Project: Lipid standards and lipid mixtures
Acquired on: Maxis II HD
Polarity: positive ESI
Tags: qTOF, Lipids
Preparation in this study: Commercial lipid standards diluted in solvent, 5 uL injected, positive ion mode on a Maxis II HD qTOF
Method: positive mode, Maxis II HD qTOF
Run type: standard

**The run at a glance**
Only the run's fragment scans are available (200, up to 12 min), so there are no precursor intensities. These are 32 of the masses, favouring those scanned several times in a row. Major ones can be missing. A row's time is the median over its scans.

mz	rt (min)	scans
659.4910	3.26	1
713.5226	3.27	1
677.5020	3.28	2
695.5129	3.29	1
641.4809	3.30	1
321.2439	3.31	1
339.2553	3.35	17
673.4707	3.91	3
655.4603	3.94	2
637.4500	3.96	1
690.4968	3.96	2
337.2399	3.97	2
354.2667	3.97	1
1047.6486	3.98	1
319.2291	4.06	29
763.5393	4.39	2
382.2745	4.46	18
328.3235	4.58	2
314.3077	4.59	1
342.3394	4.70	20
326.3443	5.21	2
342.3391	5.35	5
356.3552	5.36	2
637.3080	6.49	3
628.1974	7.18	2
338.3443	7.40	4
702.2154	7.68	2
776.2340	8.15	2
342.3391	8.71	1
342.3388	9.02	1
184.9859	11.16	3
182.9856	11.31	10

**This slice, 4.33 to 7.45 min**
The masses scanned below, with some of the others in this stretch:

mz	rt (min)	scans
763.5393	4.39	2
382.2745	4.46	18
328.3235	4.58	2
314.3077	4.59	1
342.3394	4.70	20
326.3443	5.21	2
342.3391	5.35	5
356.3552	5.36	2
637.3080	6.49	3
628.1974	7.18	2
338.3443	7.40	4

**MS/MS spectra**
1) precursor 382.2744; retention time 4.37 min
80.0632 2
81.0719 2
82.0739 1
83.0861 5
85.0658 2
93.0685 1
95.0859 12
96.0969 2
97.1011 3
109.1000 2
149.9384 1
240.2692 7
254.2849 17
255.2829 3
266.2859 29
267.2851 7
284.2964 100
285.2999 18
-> The ion is C18H41NO5P+.
Annotated peaks:
284.2964 = C18H38NO+ (loss of H3PO4)
254.2849 = C17H36N+
240.2692 = C16H34N+
95.0859 = C7H11+
83.0861 = C6H11+

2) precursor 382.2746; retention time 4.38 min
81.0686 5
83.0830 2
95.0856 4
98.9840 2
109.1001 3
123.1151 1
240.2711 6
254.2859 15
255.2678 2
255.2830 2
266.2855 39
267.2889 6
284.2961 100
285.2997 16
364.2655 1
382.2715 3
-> Level 3: C18H40NO5P | [M+H]+ | SPBP 18:0;O2 or isomer. The places of the oxygens and of any double bond are not determined.
Annotated peaks:
382.2715 = C18H41NO5P+ precursor
284.2961 = C18H38NO+ (loss of H3PO4)
255.2678 = C17H35O+
95.0856 = C7H11+
81.0686 = C6H9+

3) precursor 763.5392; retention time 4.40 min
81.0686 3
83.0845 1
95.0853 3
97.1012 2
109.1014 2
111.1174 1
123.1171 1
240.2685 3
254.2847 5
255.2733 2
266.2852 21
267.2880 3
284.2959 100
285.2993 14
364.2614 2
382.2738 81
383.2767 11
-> Appears at about the same time as scan 2, and the two masses fit one molecule, C18H40NO5P, as [M+H]+ there and [2M+H]+ here. A weak lead: SPBP 18:0;O2, C18H40NO5P, [2M+H]+. Another ion of the same compound would help confirm this.
Annotated peaks:
284.2959 = C18H38NO+
266.2852 = C18H36N+
254.2847 = C17H36N+

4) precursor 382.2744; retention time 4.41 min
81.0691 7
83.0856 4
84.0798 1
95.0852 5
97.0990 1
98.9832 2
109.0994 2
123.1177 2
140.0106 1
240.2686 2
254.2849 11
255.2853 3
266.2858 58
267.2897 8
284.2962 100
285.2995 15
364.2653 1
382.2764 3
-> C18H40NO5P, [M+H]+: SPBP 18:0;O2 or an isomer (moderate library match). The places of the oxygens and of any double bond are not determined.
Annotated peaks:
382.2764 = C18H41NO5P+ precursor
284.2962 = C18H38NO+ (loss of H3PO4)
95.0852 = C7H11+
81.0691 = C6H9+

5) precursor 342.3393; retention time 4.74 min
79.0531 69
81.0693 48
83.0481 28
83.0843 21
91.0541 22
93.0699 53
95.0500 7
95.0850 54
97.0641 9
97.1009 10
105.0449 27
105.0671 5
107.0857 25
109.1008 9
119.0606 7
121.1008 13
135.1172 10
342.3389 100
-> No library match. Tentative formulas, best first: C21H44NO2+, score 0.80. The first would be C21H43NO2 as [M+H]+. Assuming C21H44NO2+: assigned product ions: 135.1172 C10H15+, 121.1008 C9H13+, 109.1008 C8H13+, 107.0857 C8H11+, 97.1009 C7H13+, 97.0641 C6H9O+, 95.0850 C7H11+, 95.0500 C6H7O+, 93.0699 C7H9+, 91.0541 C7H7+, 83.0843 C6H11+, 83.0481 C5H7O+, 81.0693 C6H9+, 79.0531 C6H7+.

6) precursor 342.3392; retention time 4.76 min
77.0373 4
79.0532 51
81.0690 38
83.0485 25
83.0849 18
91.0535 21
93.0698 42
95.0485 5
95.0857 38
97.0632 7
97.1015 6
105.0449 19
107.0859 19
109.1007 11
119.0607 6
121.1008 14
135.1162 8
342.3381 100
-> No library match. Tentative formulas, best first: C21H44NO2+, score 0.79. The first would be C21H43NO2 as [M+H]+. Assuming C21H44NO2+: fragment formulas: 135.1162 C10H15+, 121.1008 C9H13+, 109.1007 C8H13+, 107.0859 C8H11+, 97.1015 C7H13+, 95.0857 C7H11+, 95.0485 C6H7O+, 93.0698 C7H9+, 91.0535 C7H7+, 83.0849 C6H11+, 83.0485 C5H7O+, 81.0690 C6H9+, 79.0532 C6H7+, 77.0373 C6H5+.

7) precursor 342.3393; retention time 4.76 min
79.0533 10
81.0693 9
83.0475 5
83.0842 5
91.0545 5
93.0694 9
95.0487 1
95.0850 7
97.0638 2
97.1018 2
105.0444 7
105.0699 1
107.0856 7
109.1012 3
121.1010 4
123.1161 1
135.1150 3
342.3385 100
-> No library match. Tentative formulas, best first: C21H44NO2+, score 0.73. The first would be C21H43NO2 as [M+H]+. Assuming C21H44NO2+: peaks explained: 123.1161 C9H15+, 121.1010 C9H13+, 109.1012 C8H13+, 107.0856 C8H11+, 105.0699 C8H9+, 97.1018 C7H13+, 97.0638 C6H9O+, 95.0850 C7H11+, 95.0487 C6H7O+, 93.0694 C7H9+, 91.0545 C7H7+, 83.0842 C6H11+, 81.0693 C6H9+, 79.0533 C6H7+.

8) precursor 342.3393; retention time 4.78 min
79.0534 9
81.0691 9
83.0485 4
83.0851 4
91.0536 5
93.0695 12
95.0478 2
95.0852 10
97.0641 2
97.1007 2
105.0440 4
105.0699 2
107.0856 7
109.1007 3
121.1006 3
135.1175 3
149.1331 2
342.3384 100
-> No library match. Tentative formulas, best first: C21H44NO2+, score 0.77. The first would be C21H43NO2 as [M+H]+. Assuming C21H44NO2+: assigned product ions: 149.1331 C11H17+, 135.1175 C10H15+, 121.1006 C9H13+, 109.1007 C8H13+, 107.0856 C8H11+, 105.0699 C8H9+, 97.1007 C7H13+, 97.0641 C6H9O+, 95.0852 C7H11+, 95.0478 C6H7O+, 93.0695 C7H9+, 91.0536 C7H7+, 83.0851 C6H11+, 83.0485 C5H7O+, 81.0691 C6H9+, 79.0534 C6H7+.

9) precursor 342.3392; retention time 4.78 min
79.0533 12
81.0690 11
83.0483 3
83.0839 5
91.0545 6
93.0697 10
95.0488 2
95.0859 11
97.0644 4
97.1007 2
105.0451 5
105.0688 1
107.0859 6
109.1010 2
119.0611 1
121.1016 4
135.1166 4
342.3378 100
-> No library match. Tentative formulas, best first: C21H44NO2+, score 0.79. The first would be C21H43NO2 as [M+H]+. Assuming C21H44NO2+: assigned ions: 135.1166 C10H15+, 121.1016 C9H13+, 109.1010 C8H13+, 107.0859 C8H11+, 105.0688 C8H9+, 97.1007 C7H13+, 97.0644 C6H9O+, 95.0859 C7H11+, 95.0488 C6H7O+, 93.0697 C7H9+, 91.0545 C7H7+, 83.0483 C5H7O+, 81.0690 C6H9+, 79.0533 C6H7+.

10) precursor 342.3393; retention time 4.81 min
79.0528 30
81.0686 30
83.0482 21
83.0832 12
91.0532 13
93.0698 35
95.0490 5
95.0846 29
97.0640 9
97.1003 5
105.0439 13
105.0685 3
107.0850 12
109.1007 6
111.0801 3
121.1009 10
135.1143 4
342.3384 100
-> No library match. Tentative formulas, best first: C21H44NO2+, score 0.82. The first would be C21H43NO2 as [M+H]+. Assuming C21H44NO2+: peaks explained: 121.1009 C9H13+, 111.0801 C7H11O+, 109.1007 C8H13+, 107.0850 C8H11+, 97.1003 C7H13+, 97.0640 C6H9O+, 95.0846 C7H11+, 95.0490 C6H7O+, 93.0698 C7H9+, 91.0532 C7H7+, 83.0482 C5H7O+, 81.0686 C6H9+, 79.0528 C6H7+.

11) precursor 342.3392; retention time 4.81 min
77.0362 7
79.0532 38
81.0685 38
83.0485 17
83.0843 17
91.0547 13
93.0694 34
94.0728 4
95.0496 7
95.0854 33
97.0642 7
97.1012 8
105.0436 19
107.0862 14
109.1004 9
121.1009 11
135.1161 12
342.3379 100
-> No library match. Tentative formulas, best first: C21H44NO2+, score 0.80. The first would be C21H43NO2 as [M+H]+. Assuming C21H44NO2+: fragment formulas: 135.1161 C10H15+, 121.1009 C9H13+, 109.1004 C8H13+, 107.0862 C8H11+, 97.1012 C7H13+, 97.0642 C6H9O+, 95.0854 C7H11+, 95.0496 C6H7O+, 93.0694 C7H9+, 91.0547 C7H7+, 83.0843 C6H11+, 83.0485 C5H7O+, 81.0685 C6H9+, 79.0532 C6H7+.

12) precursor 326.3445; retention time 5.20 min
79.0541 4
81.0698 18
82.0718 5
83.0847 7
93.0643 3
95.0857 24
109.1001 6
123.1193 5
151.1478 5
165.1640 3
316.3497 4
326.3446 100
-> Tentative composition C21H44NO+. This scan alone may not settle the call.
Annotated peaks:
326.3446 = C21H44NO+ precursor
165.1640 = C12H21+
151.1478 = C11H19+
109.1001 = C8H13+
95.0857 = C7H11+
83.0847 = C6H11+
81.0698 = C6H9+
79.0541 = C6H7+

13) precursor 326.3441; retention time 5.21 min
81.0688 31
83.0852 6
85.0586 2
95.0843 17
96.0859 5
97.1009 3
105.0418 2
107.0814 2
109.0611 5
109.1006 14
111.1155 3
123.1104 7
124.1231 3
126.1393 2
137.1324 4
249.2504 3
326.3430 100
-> Tentative composition C21H44NO+.
Annotated peaks:
326.3430 = C21H44NO+ precursor
137.1324 = C10H17+
111.1155 = C8H15+
109.1006 = C8H13+
97.1009 = C7H13+
95.0843 = C7H11+
83.0852 = C6H11+
81.0688 = C6H9+

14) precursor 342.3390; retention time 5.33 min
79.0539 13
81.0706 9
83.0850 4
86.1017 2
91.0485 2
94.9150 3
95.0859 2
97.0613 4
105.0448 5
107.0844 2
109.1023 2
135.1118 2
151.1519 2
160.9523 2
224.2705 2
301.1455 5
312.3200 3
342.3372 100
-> The ion is C21H44NO2+. This scan alone may not settle the call.

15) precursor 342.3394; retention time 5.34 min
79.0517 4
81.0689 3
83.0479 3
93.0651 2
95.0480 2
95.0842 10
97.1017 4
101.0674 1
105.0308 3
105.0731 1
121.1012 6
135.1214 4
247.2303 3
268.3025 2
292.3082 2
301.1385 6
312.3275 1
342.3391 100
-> Ion C21H44NO2+, likely [M+H]+ of C21H43NO2; structure open. This scan alone may not settle the call.
Annotated peaks:
342.3391 = C21H44NO2+ precursor
312.3275 = C20H42NO+ (loss of CH2O)
268.3025 = C18H38N+ (loss of C3H6O2)
121.1012 = C9H13+
97.1017 = C7H13+
95.0842 = C7H11+
95.0480 = C6H7O+
83.0479 = C5H7O+
81.0689 = C6H9+

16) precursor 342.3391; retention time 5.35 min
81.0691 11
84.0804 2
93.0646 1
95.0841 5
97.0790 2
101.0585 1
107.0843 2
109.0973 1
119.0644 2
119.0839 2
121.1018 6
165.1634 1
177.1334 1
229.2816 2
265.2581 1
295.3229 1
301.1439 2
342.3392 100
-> Ion C21H44NO2+, likely [M+H]+ of C21H43NO2; structure open. This scan alone may not settle the call.
Annotated peaks:
342.3392 = C21H44NO2+ precursor
165.1634 = C12H21+
121.1018 = C9H13+
107.0843 = C8H11+
101.0585 = C5H9O2+
84.0804 = C5H10N+
81.0691 = C6H9+

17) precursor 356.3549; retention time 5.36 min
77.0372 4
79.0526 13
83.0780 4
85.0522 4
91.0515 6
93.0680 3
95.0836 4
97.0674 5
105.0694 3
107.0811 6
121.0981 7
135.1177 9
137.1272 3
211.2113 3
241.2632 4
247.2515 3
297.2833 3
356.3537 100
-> Tentative composition C22H46NO2+.

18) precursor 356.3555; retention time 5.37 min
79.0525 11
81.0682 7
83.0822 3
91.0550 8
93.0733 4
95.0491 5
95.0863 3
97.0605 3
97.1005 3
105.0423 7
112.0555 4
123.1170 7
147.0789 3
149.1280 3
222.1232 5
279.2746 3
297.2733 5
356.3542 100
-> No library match. Formula: undetermined. Low-mass fragments fit 149.1280 C6H17N2O2+, 123.1170 C9H15+, 97.1005 C7H13+, 95.0863 C7H11+, 91.0550 C7H7+.

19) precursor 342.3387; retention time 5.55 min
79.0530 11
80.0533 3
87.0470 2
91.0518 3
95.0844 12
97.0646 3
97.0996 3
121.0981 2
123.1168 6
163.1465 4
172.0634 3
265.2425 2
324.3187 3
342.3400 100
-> Tentative composition C21H44NO2+.
Annotated peaks:
342.3400 = C21H44NO2+ precursor
123.1168 = C9H15+
97.0646 = C6H9O+
95.0844 = C7H11+
79.0530 = C6H7+

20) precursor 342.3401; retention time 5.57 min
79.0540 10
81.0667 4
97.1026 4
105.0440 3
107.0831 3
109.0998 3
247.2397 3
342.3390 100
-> Tentative composition C21H44NO2+. This scan alone may not settle the call.
Annotated peaks:
342.3390 = C21H44NO2+ precursor
109.0998 = C8H13+
97.1026 = C7H13+
79.0540 = C6H7+

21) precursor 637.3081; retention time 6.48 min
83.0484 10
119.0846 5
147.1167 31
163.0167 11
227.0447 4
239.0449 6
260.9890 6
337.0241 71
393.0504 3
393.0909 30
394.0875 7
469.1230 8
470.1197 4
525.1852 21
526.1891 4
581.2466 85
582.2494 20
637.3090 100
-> Ion C33H51O8P2+, likely [M+H]+ of C33H50O8P2; structure open.
Annotated peaks:
637.3090 = C33H51O8P2+ precursor
581.2466 = C29H43O8P2+ (loss of C4H8)
525.1852 = C25H35O8P2+
260.9890 = C12H7O3P2+
147.1167 = C11H15+
119.0846 = C9H11+
83.0484 = C5H7O+
Candidates for C33H50O8P2 [M+H]+, with the chance of each:
CC(C)(C)c1ccc(OP2(=O)OCC3(CO2)COP(=O)(Oc2ccc(C(C)(C)C)cc2C(C)(C)C)OC3)c(C(C)(C)C)c1, p=0.48
something else, p=0.52

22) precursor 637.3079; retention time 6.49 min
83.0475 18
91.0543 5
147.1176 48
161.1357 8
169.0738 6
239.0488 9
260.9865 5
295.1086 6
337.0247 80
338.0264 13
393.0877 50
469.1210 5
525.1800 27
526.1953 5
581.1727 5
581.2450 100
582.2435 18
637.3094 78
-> [M+H]+ of C33H50O8P2; best candidate, uncertain: CC(C)(C)c1ccc(OP2(=O)OCC3(CO2)COP(=O)(Oc2ccc(C(C)(C)C)cc2C(C)(C)C)OC3)c(C(C)(C)C)c1.
Annotated peaks:
637.3094 = C33H51O8P2+ precursor
581.2450 = C29H43O8P2+ (loss of C4H8)
525.1800 = C25H35O8P2+
469.1210 = C21H27O8P2+
393.0877 = C15H23O8P2+
260.9865 = C12H7O3P2+
147.1176 = C11H15+
91.0543 = C7H7+
Candidates for C33H50O8P2 [M+H]+, with the chance of each:
CC(C)(C)c1ccc(OP2(=O)OCC3(CO2)COP(=O)(Oc2ccc(C(C)(C)C)cc2C(C)(C)C)OC3)c(C(C)(C)C)c1, p=0.61
something else, p=0.39

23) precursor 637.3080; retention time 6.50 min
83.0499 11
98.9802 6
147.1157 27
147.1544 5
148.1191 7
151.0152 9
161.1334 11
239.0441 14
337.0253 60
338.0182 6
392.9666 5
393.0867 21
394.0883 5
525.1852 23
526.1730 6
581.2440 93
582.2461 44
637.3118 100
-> Tentative composition C33H51O8P2+.
Annotated peaks:
637.3118 = C33H51O8P2+ precursor
581.2440 = C29H43O8P2+ (loss of C4H8)
525.1852 = C25H35O8P2+
393.0867 = C15H23O8P2+
239.0441 = C4H17O7P2+
161.1334 = C12H17+
151.0152 = C4H8O4P+
147.1157 = C11H15+
83.0499 = C5H7O+
Candidates for C33H50O8P2 [M+H]+, with the chance of each:
CC(C)(C)c1ccc(OP2(=O)OCC3(CO2)COP(=O)(Oc2ccc(C(C)(C)C)cc2C(C)(C)C)OC3)c(C(C)(C)C)c1, p=0.48
something else, p=0.52

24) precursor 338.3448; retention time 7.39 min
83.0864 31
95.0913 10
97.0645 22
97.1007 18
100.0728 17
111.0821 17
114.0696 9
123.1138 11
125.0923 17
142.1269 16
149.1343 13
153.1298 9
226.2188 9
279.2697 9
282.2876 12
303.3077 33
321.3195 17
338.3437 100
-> Likely the lipid FA 22:1 amide (C22H43NO, [M+H]+).

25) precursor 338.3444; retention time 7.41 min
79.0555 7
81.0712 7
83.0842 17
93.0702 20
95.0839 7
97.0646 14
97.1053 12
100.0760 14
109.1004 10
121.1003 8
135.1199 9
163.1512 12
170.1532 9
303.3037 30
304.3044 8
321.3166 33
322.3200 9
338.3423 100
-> A weak lead: FA 22:1 amide, C22H43NO, [M+H]+.
Annotated peaks:
338.3423 = C22H44NO+ precursor
321.3166 = C22H41O+ (loss of NH3)
303.3037 = C22H39+ (loss of H2O + NH3)
170.1532 = C10H20NO+
121.1003 = C9H13+
109.1004 = C8H13+
100.0760 = C5H10NO+
97.0646 = C6H9O+
93.0702 = C7H9+
83.0842 = C6H11+
81.0712 = C6H9+
79.0555 = C6H7+

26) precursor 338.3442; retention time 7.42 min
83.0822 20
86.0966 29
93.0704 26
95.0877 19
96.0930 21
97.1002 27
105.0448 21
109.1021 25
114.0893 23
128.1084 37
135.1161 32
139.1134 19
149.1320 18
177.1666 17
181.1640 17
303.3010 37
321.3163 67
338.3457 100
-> Likely the lipid FA 22:1 amide (C22H43NO, [M+H]+).

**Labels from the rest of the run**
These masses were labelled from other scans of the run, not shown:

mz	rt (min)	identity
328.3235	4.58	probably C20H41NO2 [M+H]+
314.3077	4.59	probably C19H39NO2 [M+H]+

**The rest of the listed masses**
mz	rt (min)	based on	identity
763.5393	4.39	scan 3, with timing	probably [2M+H]+ of the molecule that gives 382.2745 (tentatively SPBP 18:0;O2 or an isomer)
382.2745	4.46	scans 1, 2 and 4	tentatively SPBP 18:0;O2 or an isomer, C18H40NO5P [M+H]+
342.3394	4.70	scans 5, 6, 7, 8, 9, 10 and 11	not assigned
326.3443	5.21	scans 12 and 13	tentatively C21H44NO+
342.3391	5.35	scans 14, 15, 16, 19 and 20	probably C21H43NO2 [M+H]+
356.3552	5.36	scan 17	tentatively C22H46NO2+
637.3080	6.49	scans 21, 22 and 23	tentatively CC(C)(C)c1ccc(OP2(=O)OCC3(CO2)COP(=O)(Oc2ccc(C(C)(C)C)cc2C(C)(C)C)OC3)c(C(C)(C)C)c1, C33H50O8P2 [M+H]+, usually a lab contaminant
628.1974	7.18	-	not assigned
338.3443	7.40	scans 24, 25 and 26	likely FA 22:1 amide, C22H43NO [M+H]+, usually a lab contaminant

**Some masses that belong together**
- At 4.46 min, 2 masses probably come from one molecule, tentatively SPBP 18:0;O2 or an isomer (C18H40NO5P): 382.2745 [M+H]+ and 763.5393 [2M+H]+.